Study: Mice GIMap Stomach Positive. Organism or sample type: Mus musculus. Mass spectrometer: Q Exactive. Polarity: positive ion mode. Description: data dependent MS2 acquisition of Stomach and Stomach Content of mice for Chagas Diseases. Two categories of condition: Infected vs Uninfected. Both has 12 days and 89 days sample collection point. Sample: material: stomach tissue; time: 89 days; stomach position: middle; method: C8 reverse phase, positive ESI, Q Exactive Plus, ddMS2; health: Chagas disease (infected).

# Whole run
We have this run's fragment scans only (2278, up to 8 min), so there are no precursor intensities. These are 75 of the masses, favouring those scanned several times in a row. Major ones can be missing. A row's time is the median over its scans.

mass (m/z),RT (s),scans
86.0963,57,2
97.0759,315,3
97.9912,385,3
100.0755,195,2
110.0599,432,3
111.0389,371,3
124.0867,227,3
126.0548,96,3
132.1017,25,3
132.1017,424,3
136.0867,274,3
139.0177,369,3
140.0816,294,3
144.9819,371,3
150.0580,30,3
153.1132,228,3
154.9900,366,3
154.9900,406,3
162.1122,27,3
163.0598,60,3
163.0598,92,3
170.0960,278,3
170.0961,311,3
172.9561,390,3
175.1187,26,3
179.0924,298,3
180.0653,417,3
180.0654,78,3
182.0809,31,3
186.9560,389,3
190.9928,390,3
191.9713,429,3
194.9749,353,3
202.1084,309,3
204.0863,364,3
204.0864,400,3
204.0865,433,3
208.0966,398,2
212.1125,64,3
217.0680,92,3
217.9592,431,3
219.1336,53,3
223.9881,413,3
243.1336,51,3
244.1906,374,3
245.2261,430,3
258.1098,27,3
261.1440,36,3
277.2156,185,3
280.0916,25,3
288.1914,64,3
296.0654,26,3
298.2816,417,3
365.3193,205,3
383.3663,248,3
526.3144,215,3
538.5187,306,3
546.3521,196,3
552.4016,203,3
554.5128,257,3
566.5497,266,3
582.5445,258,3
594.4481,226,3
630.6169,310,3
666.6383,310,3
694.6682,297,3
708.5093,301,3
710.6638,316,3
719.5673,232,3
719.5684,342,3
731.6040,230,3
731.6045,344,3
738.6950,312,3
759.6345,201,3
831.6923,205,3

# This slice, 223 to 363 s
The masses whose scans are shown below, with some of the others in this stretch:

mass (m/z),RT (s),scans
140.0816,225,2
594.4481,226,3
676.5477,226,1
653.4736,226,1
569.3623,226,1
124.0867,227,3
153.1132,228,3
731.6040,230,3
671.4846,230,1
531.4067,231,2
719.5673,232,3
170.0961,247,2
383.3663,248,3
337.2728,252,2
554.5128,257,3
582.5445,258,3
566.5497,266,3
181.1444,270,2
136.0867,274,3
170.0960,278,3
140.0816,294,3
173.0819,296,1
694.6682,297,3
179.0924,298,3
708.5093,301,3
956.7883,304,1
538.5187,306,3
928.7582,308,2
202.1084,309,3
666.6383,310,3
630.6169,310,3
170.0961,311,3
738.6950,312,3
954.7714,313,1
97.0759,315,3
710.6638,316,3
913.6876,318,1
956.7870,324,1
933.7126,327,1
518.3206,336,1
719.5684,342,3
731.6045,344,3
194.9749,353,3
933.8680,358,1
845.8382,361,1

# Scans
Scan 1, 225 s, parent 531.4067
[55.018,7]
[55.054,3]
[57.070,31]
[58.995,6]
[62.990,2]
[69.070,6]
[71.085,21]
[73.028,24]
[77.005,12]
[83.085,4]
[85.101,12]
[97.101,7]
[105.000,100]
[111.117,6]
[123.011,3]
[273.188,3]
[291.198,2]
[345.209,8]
[M+H]+ of C30H58O5S; probably CCCCCCCCCCCCOC(=O)CCSCCC(=O)OCCCCCCC(O)CCCCC or a near isomer. Likely class: Carboxylic acids and derivatives.
Assigned peaks: 55.018 C3H3O+ | 57.070 C4H9+ | 58.995 C2H3S+ | 69.070 C5H9+ | 71.085 C5H11+ | 73.028 C3H5O2+ | 77.005 C2H5OS+ | 85.101 C6H13+ | 97.101 C7H13+ | 105.000 C3H5O2S+ | 111.117 C8H15+ | 345.209 C18H33O4S+

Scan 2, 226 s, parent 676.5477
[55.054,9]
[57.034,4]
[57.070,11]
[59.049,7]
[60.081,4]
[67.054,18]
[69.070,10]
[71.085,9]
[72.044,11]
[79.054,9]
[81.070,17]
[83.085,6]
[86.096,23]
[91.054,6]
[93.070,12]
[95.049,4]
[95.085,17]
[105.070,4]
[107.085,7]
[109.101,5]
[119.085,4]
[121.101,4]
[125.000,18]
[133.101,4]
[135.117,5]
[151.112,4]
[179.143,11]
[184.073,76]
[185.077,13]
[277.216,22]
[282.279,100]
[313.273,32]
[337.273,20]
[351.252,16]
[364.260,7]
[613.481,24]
Small ions: 109.101 C8H13+, 107.085 C8H11+, 95.085 C7H11+, 93.070 C7H9+, 91.054 C7H7+, 86.096 C5H12N+, 83.085 C6H11+, 81.070 C6H9+, 79.054 C6H7+, 72.044 C3H6NO+, 71.085 C5H11+, 69.070 C5H9+, 67.054 C5H7+, 59.049 C3H7O+, 57.070 C4H9+, 55.054 C4H7+. No confident formula. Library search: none.

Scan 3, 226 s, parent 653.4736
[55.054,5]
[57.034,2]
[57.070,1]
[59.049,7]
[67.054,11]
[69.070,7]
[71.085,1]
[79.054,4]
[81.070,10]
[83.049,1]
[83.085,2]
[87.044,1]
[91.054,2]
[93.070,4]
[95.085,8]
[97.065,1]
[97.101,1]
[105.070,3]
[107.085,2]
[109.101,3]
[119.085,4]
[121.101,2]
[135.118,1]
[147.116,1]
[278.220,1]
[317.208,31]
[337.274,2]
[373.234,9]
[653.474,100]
Tentative composition C39H66NaO6+.
Assigned peaks: 55.054 C4H7+ | 57.034 C3H5O+ | 59.049 C3H7O+ | 67.054 C5H7+ | 69.070 C5H9+ | 79.054 C6H7+ | 81.070 C6H9+ | 83.085 C6H11+ | 91.054 C7H7+ | 93.070 C7H9+ | 95.085 C7H11+ | 105.070 C8H9+ | 107.085 C8H11+ | 109.101 C8H13+ | 119.085 C9H11+ | 121.101 C9H13+ | 317.208 C18H30NaO3+ | 337.274 C21H37O3+ | 373.234 C21H34NaO4+ | 653.474 C39H66NaO6+ (precursor)

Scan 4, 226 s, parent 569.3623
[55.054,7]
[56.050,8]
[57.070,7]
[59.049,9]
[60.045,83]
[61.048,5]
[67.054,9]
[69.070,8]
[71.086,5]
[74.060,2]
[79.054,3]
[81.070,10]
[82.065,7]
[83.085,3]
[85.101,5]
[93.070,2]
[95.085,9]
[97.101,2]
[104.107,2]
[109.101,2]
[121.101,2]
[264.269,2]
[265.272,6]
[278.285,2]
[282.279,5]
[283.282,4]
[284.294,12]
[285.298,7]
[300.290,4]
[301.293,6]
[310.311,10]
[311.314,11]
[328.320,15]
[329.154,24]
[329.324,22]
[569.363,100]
Appears at about the same time as scan 1, and together they fit one molecule, C30H58O5S, as [M+H]+ there and [M+K]+ here. The ion is then C30H58KO5S+.

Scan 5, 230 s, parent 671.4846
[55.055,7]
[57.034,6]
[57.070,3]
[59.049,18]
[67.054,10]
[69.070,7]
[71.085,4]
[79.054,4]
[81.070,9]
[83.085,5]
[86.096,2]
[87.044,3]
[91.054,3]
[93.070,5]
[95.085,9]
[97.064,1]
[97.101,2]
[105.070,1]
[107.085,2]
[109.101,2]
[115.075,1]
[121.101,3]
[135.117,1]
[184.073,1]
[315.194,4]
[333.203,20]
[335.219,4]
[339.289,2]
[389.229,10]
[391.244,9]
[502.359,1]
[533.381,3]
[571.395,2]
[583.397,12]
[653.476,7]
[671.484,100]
Tentative composition C39H68NaO7+. The call may need more than this one scan.
Assigned peaks: 55.055 C4H7+ | 57.034 C3H5O+ | 57.070 C4H9+ | 59.049 C3H7O+ | 67.054 C5H7+ | 69.070 C5H9+ | 71.085 C5H11+ | 79.054 C6H7+ | 81.070 C6H9+ | 83.085 C6H11+ | 87.044 C4H7O2+ | 91.054 C7H7+ | 93.070 C7H9+ | 95.085 C7H11+ | 97.064 C6H9O+ | 97.101 C7H13+ | 105.070 C8H9+ | 107.085 C8H11+ | 109.101 C8H13+ | 115.075 C6H11O2+ | 121.101 C9H13+ | 135.117 C10H15+ | 315.194 C20H27O3+ | 333.203 C18H30NaO4+ | 335.219 C18H32NaO4+ | 339.289 C21H39O3+ | 389.229 C21H34NaO5+ | 533.381 C30H54NaO6+ | 571.395 C33H56NaO6+ | 583.397 C34H56NaO6+ (loss of C5H12O) | 653.476 C39H66NaO6+ (loss of H2O) | 671.484 C39H68NaO7+ (precursor)

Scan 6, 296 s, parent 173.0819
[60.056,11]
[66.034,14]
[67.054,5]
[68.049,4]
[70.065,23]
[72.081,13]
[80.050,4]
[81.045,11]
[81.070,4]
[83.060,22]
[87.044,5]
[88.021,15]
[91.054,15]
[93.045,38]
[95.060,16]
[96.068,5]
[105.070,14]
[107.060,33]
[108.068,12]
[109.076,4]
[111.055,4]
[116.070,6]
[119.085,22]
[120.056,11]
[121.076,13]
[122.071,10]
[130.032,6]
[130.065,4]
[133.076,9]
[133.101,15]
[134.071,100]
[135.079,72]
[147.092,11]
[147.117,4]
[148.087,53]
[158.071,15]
Tentative composition C9H9N4+. Possibly formed in the source.

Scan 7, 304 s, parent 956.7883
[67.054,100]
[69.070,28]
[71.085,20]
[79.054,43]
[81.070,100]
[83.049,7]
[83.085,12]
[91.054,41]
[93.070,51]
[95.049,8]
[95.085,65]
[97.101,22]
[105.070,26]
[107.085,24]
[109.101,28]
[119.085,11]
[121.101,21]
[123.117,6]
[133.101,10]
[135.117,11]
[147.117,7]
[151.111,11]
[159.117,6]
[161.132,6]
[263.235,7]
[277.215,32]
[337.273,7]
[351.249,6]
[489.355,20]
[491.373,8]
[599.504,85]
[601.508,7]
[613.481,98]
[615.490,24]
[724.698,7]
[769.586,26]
Small ions: 161.132 C12H17+, 159.117 C12H15+, 151.111 C10H15O+, 147.117 C11H15+, 135.117 C10H15+, 133.101 C10H13+, 123.117 C9H15+, 121.101 C9H13+, 119.085 C9H11+, 109.101 C8H13+, 107.085 C8H11+, 105.070 C8H9+, 97.101 C7H13+, 95.085 C7H11+, 95.049 C6H7O+, 93.070 C7H9+, 91.054 C7H7+, 83.085 C6H11+, 83.049 C5H7O+, 81.070 C6H9+, 79.054 C6H7+, 71.085 C5H11+, 69.070 C5H9+, 67.054 C5H7+. No confident formula. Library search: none.

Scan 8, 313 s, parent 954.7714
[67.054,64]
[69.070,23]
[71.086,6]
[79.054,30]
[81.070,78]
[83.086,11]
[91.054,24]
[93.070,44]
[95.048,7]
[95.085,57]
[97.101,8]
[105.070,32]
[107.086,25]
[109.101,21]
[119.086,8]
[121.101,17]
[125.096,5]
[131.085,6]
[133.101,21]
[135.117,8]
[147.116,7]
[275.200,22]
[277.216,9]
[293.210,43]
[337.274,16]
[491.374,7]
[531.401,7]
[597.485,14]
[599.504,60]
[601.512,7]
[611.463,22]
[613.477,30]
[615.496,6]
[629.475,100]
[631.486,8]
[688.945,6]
Tentative composition C57H105NNaO8+. Another ion of the same compound would help confirm this.
Assigned peaks: 67.054 C5H7+ | 69.070 C5H9+ | 71.086 C5H11+ | 79.054 C6H7+ | 81.070 C6H9+ | 83.086 C6H11+ | 91.054 C7H7+ | 93.070 C7H9+ | 95.048 C6H7O+ | 95.085 C7H11+ | 97.101 C7H13+ | 105.070 C8H9+ | 107.086 C8H11+ | 109.101 C8H13+ | 119.086 C9H11+ | 121.101 C9H13+ | 125.096 C8H13O+ | 131.085 C10H11+ | 133.101 C10H13+ | 135.117 C10H15+ | 147.116 C11H15+ | 275.200 C18H27O2+ | 277.216 C18H29O2+ | 293.210 C18H29O3+ | 337.274 C21H37O3+ | 491.374 C30H51O5+ | 531.401 C31H56NaO5+ | 597.485 C37H66NaO4+ | 599.504 C39H67O4+ | 611.463 C37H64NaO5+

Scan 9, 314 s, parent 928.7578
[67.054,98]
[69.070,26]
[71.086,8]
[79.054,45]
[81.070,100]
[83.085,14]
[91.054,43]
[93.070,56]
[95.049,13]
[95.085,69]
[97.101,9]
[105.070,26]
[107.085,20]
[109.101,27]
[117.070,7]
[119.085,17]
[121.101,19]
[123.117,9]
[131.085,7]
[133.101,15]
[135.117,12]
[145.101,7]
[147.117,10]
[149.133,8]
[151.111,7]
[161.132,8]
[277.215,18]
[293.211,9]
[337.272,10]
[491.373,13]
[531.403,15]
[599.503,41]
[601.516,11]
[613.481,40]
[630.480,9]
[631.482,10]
Tentative composition C57H102NO8+.
Assigned peaks: 67.054 C5H7+ | 69.070 C5H9+ | 71.086 C5H11+ | 79.054 C6H7+ | 81.070 C6H9+ | 83.085 C6H11+ | 91.054 C7H7+ | 93.070 C7H9+ | 95.049 C6H7O+ | 95.085 C7H11+ | 97.101 C7H13+ | 105.070 C8H9+ | 107.085 C8H11+ | 109.101 C8H13+ | 117.070 C9H9+ | 119.085 C9H11+ | 121.101 C9H13+ | 123.117 C9H15+ | 131.085 C10H11+ | 133.101 C10H13+ | 135.117 C10H15+ | 145.101 C11H13+ | 147.117 C11H15+ | 149.133 C11H17+ | 151.111 C10H15O+ | 161.132 C12H17+ | 277.215 C18H29O2+ | 293.211 C18H29O3+ | 491.373 C30H51O5+ | 531.403 C33H55O5+ | 599.503 C39H67O4+ | 613.481 C39H65O5+

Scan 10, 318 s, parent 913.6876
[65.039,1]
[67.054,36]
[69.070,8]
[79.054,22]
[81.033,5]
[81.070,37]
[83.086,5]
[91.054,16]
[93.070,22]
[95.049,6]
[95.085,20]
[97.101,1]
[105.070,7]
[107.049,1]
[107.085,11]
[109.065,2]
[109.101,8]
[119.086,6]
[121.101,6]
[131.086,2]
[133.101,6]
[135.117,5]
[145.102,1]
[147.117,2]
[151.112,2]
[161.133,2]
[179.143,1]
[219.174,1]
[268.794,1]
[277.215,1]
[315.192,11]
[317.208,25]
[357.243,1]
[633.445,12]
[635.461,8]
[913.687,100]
Tentative composition C57H94NaO7+.
Assigned peaks: 67.054 C5H7+ | 69.070 C5H9+ | 79.054 C6H7+ | 81.033 C5H5O+ | 81.070 C6H9+ | 83.086 C6H11+ | 91.054 C7H7+ | 93.070 C7H9+ | 95.049 C6H7O+ | 95.085 C7H11+ | 105.070 C8H9+ | 107.085 C8H11+ | 109.065 C7H9O+ | 109.101 C8H13+ | 119.086 C9H11+ | 121.101 C9H13+ | 131.086 C10H11+ | 133.101 C10H13+ | 135.117 C10H15+ | 147.117 C11H15+ | 151.112 C10H15O+ | 161.133 C12H17+ | 315.192 C18H28NaO3+ | 317.208 C18H30NaO3+ | 913.687 C57H94NaO7+ (precursor)

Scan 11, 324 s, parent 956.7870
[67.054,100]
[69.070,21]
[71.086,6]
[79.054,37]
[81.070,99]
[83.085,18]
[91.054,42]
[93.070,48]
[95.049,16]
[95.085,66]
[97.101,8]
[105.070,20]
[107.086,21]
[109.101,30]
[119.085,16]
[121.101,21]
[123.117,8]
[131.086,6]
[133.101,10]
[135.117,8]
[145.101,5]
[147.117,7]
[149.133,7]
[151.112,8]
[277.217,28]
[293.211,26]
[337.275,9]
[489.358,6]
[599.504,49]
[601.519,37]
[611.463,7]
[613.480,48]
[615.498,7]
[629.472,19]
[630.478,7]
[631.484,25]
Small ions: 151.112 C10H15O+, 147.117 C11H15+, 145.101 C11H13+, 135.117 C10H15+, 133.101 C10H13+, 131.086 C10H11+, 123.117 C9H15+, 121.101 C9H13+, 119.085 C9H11+, 109.101 C8H13+, 107.086 C8H11+, 105.070 C8H9+, 97.101 C7H13+, 95.085 C7H11+, 95.049 C6H7O+, 93.070 C7H9+, 91.054 C7H7+, 83.085 C6H11+, 81.070 C6H9+, 79.054 C6H7+, 71.086 C5H11+, 69.070 C5H9+, 67.054 C5H7+. No confident formula. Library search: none.

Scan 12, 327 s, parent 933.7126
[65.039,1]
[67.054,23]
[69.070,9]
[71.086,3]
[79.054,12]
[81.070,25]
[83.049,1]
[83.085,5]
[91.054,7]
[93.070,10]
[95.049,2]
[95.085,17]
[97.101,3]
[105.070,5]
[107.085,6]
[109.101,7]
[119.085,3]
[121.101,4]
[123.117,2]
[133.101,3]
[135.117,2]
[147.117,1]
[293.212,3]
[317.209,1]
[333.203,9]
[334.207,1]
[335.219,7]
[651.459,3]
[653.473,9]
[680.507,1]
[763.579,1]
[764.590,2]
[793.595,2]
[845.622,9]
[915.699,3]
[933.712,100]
Tentative composition C57H98NaO8+.
Assigned peaks: 65.039 C5H5+ | 67.054 C5H7+ | 69.070 C5H9+ | 71.086 C5H11+ | 79.054 C6H7+ | 81.070 C6H9+ | 83.049 C5H7O+ | 83.085 C6H11+ | 91.054 C7H7+ | 93.070 C7H9+ | 95.049 C6H7O+ | 95.085 C7H11+ | 97.101 C7H13+ | 105.070 C8H9+ | 107.085 C8H11+ | 109.101 C8H13+ | 119.085 C9H11+ | 121.101 C9H13+ | 123.117 C9H15+ | 133.101 C10H13+ | 135.117 C10H15+ | 147.117 C11H15+ | 333.203 C18H30NaO4+ | 335.219 C18H32NaO4+ | 653.473 C39H66NaO6+ | 933.712 C57H98NaO8+ (precursor)

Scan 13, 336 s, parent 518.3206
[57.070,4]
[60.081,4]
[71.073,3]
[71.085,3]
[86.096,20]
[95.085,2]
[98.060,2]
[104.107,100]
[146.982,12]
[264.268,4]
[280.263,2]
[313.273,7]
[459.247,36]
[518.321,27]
LPC 16:0, C24H50NO7P, [M+Na]+ (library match).
Assigned peaks: 57.070 C4H9+ | 60.081 C3H10N+ | 71.085 C5H11+ | 86.096 C5H12N+ | 95.085 C7H11+ | 104.107 C5H14NO+ | 146.982 C2H5NaO4P+ | 313.273 C19H37O3+ | 459.247 C21H41NaO7P+ (loss of C3H9N) | 518.321 C24H50NNaO7P+ (precursor)

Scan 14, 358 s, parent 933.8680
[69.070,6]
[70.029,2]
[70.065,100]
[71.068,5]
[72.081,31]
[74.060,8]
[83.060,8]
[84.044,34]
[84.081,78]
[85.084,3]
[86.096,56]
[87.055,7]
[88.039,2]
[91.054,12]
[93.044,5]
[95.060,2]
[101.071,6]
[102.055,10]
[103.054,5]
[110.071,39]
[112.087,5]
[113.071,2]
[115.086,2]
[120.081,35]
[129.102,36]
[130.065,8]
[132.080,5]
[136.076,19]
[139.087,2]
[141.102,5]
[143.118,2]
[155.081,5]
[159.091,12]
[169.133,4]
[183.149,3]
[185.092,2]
Small ions: 159.091 C10H11N2+, 155.081 C7H11N2O2+, 141.102 C7H13N2O+, 136.076 C8H10NO+, 132.080 C9H10N+, 130.065 C9H8N+, 129.102 C6H13N2O+, 120.081 C8H10N+, 110.071 C5H8N3+, 103.054 C8H7+, 102.055 C4H8NO2+, 101.071 C4H9N2O+, 91.054 C7H7+, 87.055 C3H7N2O+, 86.096 C5H12N+, 84.081 C5H10N+, 84.044 C4H6NO+, 83.060 C4H7N2+, 74.060 C3H8NO+, 72.081 C4H10N+, 70.065 C4H8N+, 69.070 C5H9+. No confident formula. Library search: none.

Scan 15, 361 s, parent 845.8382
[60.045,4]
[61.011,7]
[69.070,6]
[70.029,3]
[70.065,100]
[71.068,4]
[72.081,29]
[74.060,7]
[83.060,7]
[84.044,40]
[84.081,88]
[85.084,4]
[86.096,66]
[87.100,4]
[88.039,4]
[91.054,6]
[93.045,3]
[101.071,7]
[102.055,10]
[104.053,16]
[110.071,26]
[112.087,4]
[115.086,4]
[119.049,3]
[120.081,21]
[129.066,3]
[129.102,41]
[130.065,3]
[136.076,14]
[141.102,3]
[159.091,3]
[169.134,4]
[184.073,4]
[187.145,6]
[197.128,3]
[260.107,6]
Small ions: 136.076 C8H10NO+, 129.102 C6H13N2O+, 120.081 C8H10N+, 110.071 C5H8N3+, 102.055 C4H8NO2+, 101.071 C4H9N2O+, 91.054 C7H7+, 86.096 C5H12N+, 84.081 C5H10N+, 84.044 C4H6NO+, 83.060 C4H7N2+, 74.060 C3H8NO+, 72.081 C4H10N+, 70.065 C4H8N+, 69.070 C5H9+. No confident formula. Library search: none.

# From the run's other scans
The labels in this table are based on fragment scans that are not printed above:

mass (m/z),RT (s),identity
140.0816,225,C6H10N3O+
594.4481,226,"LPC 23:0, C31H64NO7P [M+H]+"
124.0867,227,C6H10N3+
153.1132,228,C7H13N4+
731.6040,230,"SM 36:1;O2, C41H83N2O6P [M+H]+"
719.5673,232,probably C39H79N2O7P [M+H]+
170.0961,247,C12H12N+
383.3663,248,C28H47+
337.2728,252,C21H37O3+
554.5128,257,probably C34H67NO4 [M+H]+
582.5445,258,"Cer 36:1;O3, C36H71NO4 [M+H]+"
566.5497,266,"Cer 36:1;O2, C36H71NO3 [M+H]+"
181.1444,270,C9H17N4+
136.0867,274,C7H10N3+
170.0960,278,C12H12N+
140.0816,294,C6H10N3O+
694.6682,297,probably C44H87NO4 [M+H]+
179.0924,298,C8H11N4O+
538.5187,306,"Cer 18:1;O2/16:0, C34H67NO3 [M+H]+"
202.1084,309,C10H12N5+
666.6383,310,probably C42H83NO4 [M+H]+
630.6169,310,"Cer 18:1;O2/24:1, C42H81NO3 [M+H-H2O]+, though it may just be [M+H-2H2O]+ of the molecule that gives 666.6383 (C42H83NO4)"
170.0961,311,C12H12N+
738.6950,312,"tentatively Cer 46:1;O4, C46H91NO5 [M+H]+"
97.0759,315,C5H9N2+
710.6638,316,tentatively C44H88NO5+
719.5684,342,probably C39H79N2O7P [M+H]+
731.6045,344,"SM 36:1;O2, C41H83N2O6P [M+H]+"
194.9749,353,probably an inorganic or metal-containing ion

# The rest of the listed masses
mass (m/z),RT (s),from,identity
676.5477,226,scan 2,unassigned
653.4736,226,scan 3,tentatively C39H66NaO6+
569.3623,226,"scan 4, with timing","probably [M+K]+ of the molecule that gives 531.4067 (likely CCCCCCCCCCCCOC(=O)CCSCCC(=O)OCCCCCCC(O)CCCCC or an isomer), usually a lab contaminant"
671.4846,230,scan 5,tentatively C39H68NaO7+
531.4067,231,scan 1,"likely CCCCCCCCCCCCOC(=O)CCSCCC(=O)OCCCCCCC(O)CCCCC or an isomer, C30H58O5S [M+H]+, usually a lab contaminant"
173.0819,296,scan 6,tentatively C9H9N4+
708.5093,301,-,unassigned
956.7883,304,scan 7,unassigned
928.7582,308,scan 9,tentatively C57H102NO8+
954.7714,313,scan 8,tentatively C57H105NNaO8+
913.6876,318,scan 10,tentatively C57H94NaO7+
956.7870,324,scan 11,unassigned
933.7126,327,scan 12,tentatively C57H98NaO8+
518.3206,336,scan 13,"putatively LPC 16:0, C24H50NO7P [M+Na]+"
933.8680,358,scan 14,unassigned
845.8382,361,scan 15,unassigned

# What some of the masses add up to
- At 231 s, 2 masses probably come from one molecule, likely CCCCCCCCCCCCOC(=O)CCSCCC(=O)OCCCCCCC(O)CCCCC or an isomer (C30H58O5S), usually a lab contaminant: 531.4067 [M+H]+ and 569.3623 [M+K]+.